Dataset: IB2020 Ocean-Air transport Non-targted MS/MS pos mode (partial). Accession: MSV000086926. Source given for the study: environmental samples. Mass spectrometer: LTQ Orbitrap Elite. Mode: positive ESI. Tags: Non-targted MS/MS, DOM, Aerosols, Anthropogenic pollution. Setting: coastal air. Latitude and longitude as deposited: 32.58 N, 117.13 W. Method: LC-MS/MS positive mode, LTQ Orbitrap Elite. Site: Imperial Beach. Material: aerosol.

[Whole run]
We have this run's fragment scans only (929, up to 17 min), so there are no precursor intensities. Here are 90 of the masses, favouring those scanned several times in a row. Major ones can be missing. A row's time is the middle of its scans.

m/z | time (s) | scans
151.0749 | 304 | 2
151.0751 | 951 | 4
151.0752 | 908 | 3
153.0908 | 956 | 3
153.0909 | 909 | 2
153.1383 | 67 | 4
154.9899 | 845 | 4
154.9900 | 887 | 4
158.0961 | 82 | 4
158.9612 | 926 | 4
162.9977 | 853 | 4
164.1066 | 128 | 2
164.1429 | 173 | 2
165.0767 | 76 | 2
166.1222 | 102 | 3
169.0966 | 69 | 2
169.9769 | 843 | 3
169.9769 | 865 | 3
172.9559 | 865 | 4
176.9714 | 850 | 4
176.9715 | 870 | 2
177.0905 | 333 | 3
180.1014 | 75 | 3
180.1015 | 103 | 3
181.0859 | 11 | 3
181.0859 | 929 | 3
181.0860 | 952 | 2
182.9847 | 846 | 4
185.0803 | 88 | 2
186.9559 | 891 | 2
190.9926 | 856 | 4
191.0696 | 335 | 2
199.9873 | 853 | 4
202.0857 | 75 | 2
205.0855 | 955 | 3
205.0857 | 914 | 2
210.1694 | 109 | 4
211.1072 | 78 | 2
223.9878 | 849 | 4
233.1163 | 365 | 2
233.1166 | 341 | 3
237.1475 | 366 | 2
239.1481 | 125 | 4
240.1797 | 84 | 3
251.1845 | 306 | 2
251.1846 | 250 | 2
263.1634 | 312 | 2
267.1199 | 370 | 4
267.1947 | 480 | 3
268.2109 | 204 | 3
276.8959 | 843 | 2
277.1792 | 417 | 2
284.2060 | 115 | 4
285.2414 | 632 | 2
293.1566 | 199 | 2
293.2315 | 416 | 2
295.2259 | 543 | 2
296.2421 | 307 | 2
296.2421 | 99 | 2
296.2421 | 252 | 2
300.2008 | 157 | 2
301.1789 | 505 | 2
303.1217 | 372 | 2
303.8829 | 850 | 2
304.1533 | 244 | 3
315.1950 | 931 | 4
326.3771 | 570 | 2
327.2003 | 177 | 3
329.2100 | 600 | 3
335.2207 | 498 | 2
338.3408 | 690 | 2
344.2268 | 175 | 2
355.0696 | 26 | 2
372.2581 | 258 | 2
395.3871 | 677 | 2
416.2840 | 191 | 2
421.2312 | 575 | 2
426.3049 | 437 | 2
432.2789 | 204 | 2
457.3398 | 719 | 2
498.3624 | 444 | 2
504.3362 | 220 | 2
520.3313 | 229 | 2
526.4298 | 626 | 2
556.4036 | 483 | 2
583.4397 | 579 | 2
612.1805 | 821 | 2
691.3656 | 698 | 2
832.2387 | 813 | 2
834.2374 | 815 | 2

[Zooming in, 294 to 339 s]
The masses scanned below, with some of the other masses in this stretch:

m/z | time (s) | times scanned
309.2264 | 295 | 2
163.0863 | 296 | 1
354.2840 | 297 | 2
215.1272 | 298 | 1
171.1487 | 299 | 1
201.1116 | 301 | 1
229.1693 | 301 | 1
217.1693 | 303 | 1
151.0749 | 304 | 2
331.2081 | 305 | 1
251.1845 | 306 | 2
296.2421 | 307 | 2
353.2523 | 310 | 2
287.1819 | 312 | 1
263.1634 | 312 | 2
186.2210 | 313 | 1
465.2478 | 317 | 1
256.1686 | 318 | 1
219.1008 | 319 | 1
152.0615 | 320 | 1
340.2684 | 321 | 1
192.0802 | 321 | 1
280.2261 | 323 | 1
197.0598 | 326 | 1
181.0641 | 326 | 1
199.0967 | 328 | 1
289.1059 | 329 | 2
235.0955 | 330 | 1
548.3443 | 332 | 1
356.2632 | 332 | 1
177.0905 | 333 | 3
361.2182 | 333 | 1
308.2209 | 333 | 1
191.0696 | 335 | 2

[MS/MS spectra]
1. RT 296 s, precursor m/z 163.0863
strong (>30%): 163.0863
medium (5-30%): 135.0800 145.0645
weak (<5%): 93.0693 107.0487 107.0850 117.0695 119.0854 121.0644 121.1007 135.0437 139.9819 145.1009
Ion C9H11N2O+, likely [M+H]+ of C9H10N2O; structure open.

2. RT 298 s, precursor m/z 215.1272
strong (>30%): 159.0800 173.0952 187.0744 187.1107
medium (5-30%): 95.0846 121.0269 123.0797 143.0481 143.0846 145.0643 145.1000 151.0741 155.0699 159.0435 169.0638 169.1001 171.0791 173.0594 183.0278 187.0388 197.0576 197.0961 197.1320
Composition C11H19O4+; not identified further. This ion alone may not settle the call.

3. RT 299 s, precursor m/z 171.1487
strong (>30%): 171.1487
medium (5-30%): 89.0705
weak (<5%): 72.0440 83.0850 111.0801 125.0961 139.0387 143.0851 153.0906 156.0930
Tentatively 3-Cyclohexyl-1,1-dimethylurea, CN(C)C(=O)NC1CCCCC1 (C9H18N2O, [M+H]+).
Assigned peaks:
- 171.1487 C9H19N2O+ precursor
- 89.0705 C3H9N2O+
- 83.0850 C6H11+
- 72.0440 C3H6NO+
Structure candidates for C9H18N2O [M+H]+, most likely first:
- 3-Cyclohexyl-1,1-dimethylurea, CN(C)C(=O)NC1CCCCC1 0.65
- not listed 0.35

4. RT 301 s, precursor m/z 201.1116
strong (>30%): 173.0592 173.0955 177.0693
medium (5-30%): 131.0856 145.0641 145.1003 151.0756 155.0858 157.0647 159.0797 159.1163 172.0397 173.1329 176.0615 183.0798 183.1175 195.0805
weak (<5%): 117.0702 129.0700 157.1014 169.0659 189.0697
Tentative composition C10H17O4+. This ion alone may not settle the call.

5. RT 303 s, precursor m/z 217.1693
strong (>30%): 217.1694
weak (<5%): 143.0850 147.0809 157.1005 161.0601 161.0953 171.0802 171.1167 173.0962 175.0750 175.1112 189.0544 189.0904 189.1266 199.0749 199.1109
Fragments with one fitting formula: 157.1005 C12H13+, 143.0850 C11H11+.

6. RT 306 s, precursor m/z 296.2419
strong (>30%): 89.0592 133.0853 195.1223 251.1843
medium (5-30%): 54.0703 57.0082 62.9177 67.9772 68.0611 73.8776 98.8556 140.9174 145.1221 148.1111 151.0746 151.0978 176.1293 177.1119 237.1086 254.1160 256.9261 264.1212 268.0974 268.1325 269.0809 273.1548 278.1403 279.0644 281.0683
Ion C14H34NO5+, likely [M+NH4]+ of C14H30O5; structure open. This scan alone may not settle the call.
Assigned peaks:
- 251.1843 C12H27O5+
- 195.1223 C8H19O5+
- 145.1221 C8H17O2+
- 133.0853 C6H13O3+
- 89.0592 C4H9O2+
Structure candidates for C14H30O5 [M+NH4]+, most likely first:
- 1-[2-[2-[2-(2-ethoxyethoxy)ethoxy]ethoxy]ethoxy]butane, CCCCOCCOCCOCCOCCOCC 0.32
- not listed 0.68

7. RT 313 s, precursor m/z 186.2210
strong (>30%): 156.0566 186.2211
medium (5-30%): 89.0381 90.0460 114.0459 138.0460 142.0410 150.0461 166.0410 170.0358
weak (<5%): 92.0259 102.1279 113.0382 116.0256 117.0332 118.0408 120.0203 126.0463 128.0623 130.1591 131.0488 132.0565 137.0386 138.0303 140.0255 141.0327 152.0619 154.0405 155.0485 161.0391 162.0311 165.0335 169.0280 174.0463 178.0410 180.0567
Tentative composition C12H28N+. The call may need more than this one scan.

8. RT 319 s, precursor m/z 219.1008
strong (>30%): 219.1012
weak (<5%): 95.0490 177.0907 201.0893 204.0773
Ion C13H15O3+, likely [M+H]+ of C13H14O3; structure open.
Assigned peaks:
- 219.1012 C13H15O3+ precursor
- 204.0773 C12H12O3+•
- 201.0893 C13H13O2+
- 177.0907 C11H13O2+
- 95.0490 C6H7O+
Structure candidates for C13H14O3 [M+H]+, most likely first:
- 1-(4-hydroxy-3-methoxyphenyl)hex-1-yn-3-one, CCCC(=O)C#Cc1ccc(O)c(OC)c1 0.27
- 1-(4-hydroxy-3-methoxyphenyl)-4-methylpent-1-yn-3-one, COc1cc(C#CC(=O)C(C)C)ccc1O 0.05
- not listed 0.68

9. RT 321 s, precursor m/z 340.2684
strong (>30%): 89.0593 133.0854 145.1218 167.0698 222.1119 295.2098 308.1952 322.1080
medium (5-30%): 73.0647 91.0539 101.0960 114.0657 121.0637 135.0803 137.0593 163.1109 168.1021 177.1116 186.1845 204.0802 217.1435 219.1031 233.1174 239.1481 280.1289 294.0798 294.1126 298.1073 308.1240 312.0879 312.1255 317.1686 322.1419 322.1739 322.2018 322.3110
Composition C16H38NO6+; not identified further. This scan alone may not settle the call.

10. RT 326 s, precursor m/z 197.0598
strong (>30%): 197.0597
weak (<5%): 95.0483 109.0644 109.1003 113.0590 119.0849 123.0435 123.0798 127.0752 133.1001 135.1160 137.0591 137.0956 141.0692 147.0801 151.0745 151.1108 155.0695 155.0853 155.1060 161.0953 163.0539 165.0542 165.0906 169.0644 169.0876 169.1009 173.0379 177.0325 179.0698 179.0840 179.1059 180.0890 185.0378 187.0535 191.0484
Losses from the precursor: CO to 169.0644. Fragments with one fitting formula: 163.0539 C13H7+, 141.0692 C11H9+, 123.0798 C8H11O+, 119.0849 C9H11+.

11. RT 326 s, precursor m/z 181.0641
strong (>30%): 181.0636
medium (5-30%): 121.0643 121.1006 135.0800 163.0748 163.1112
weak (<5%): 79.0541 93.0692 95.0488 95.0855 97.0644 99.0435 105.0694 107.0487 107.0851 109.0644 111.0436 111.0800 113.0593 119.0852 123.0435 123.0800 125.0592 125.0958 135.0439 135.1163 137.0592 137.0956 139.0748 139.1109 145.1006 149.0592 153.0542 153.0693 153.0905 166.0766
Tentative composition C13H9O+. Possibly formed in the source.

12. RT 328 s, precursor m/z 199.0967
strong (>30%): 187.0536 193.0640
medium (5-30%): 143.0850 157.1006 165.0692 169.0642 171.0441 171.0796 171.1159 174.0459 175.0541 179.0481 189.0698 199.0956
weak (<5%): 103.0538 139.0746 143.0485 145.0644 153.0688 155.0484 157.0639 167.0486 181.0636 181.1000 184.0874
Fragments with one fitting formula: 157.1006 C12H13+, 143.0850 C11H11+.

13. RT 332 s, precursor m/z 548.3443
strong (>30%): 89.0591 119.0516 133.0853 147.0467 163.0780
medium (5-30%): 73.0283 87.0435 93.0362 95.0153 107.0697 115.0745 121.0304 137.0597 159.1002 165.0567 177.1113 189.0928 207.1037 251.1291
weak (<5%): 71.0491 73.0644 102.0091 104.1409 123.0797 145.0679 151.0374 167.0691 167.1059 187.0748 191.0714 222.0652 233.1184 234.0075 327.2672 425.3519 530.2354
Fragments with one fitting formula: 133.0853 C6H13O3+, 115.0745 C6H11O2+, 107.0697 C4H11O3+, 89.0591 C4H9O2+, 87.0435 C4H7O2+, 73.0283 C3H5O2+.

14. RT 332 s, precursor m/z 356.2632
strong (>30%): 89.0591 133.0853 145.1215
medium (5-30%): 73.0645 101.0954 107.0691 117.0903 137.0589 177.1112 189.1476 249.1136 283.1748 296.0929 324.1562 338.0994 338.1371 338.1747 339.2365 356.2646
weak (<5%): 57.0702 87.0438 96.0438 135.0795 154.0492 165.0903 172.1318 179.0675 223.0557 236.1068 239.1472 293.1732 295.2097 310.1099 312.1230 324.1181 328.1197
Tentatively CCCCOCCOCCOCCOCCOCCOCCO (C16H34O7, [M+NH4]+). Likely class: Organooxygen compounds.
Assigned peaks:
- 356.2646 C16H38NO7+ precursor
- 339.2365 C16H35O7+
- 283.1748 C12H27O7+
- 189.1476 C10H21O3+
- 177.1112 C8H17O4+
- 165.0903 C10H13O2+
- 145.1215 C8H17O2+
- 137.0589 C8H9O2+
- 135.0795 C9H11O+
- 133.0853 C6H13O3+
- 117.0903 C6H13O2+
- 107.0691 C4H11O3+
- 101.0954 C6H13O+
- 89.0591 C4H9O2+
- 73.0645 C4H9O+
Structure candidates for C16H34O7 [M+NH4]+, most likely first:
- CCCCOCCOCCOCCOCCOCCOCCO 0.67
- CC(C)COCCOCCOCCOCCOCCOCCO 0.03
- not listed 0.30

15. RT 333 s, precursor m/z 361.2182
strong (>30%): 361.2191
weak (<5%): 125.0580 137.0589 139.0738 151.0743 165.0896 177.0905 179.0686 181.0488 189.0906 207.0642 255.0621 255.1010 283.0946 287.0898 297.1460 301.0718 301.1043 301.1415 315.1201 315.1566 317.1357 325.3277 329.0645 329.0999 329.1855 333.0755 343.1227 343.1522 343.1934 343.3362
Comes out with scan 14, and the two masses fit one molecule, C16H34O7, as [M+NH4]+ there and [M+Na]+ here. The ion is then C16H34NaO7+.

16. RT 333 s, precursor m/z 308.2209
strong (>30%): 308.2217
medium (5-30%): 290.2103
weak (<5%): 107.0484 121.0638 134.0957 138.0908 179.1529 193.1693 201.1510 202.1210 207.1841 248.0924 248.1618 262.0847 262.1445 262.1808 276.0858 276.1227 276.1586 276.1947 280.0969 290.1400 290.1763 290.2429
Ion C18H30NO3+, likely [M+H]+ of C18H29NO3; structure open.
Assigned peaks:
- 308.2217 C18H30NO3+ precursor
- 290.2103 C18H28NO2+
- 138.0908 C8H12NO+
Structure candidates for C18H29NO3 [M+H]+, most likely first:
- 3-hydroxydecanoyl tyramine, CCCCCCCC(O)CC(=O)NCCc1ccc(O)cc1 (in silico) 0.13
- not listed 0.87

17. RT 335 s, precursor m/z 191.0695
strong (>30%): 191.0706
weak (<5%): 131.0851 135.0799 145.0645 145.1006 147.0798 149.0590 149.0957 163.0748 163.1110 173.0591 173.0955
Tentative composition C11H11O3+.
Assigned peaks:
- 191.0706 C11H11O3+ precursor
- 173.0591 C11H9O2+
- 163.0748 C10H11O2+
- 149.0590 C9H9O2+
- 147.0798 C10H11O+
- 145.0645 C10H9O+
- 135.0799 C9H11O+

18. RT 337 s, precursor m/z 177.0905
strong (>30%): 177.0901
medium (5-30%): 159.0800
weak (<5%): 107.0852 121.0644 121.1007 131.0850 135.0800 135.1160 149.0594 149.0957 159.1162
Composition C11H13O2+; not identified further.
Assigned peaks:
- 177.0901 C11H13O2+ precursor
- 159.0800 C11H11O+
- 149.0957 C10H13O+
- 149.0594 C9H9O2+
- 135.0800 C9H11O+
- 131.0850 C10H11+
- 121.1007 C9H13+
- 121.0644 C8H9O+
- 107.0852 C8H11+

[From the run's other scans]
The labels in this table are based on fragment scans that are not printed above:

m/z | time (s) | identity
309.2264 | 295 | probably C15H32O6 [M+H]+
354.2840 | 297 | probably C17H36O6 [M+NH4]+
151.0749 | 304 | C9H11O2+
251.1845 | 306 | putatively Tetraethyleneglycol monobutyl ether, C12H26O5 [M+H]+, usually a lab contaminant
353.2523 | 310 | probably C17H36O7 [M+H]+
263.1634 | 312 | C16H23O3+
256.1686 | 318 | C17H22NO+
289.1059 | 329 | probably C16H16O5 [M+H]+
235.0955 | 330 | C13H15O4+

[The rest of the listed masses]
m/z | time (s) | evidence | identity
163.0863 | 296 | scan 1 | probably C9H10N2O [M+H]+
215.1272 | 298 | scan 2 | probably C11H19O4+
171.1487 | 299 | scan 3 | tentatively 3-Cyclohexyl-1,1-dimethylurea, C9H18N2O [M+H]+
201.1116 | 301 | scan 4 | tentatively C10H17O4+
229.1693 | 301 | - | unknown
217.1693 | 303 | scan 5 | unknown
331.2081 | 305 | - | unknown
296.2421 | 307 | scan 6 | probably C14H30O5 [M+NH4]+
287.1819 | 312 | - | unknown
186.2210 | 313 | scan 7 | tentatively C12H28N+
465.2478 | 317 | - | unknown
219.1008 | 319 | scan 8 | probably C13H14O3 [M+H]+
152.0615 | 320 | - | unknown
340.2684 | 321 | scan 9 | probably C16H38NO6+
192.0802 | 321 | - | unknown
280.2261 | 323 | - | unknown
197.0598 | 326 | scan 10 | unknown
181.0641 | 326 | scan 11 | tentatively C13H9O+
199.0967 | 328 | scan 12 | unknown
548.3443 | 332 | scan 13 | unknown
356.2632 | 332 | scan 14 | tentatively CCCCOCCOCCOCCOCCOCCOCCO, C16H34O7 [M+NH4]+, usually a lab contaminant
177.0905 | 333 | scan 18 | C11H13O2+
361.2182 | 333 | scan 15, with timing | probably [M+Na]+ of the molecule that gives 356.2632 (tentatively CCCCOCCOCCOCCOCCOCCOCCO), usually a lab contaminant
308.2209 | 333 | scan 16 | probably C18H29NO3 [M+H]+
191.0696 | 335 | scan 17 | tentatively C11H11O3+

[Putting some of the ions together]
- At 332 s, 2 masses probably come from one molecule, tentatively CCCCOCCOCCOCCOCCOCCOCCO (C16H34O7), usually a lab contaminant: 356.2632 [M+NH4]+ and 361.2182 [M+Na]+.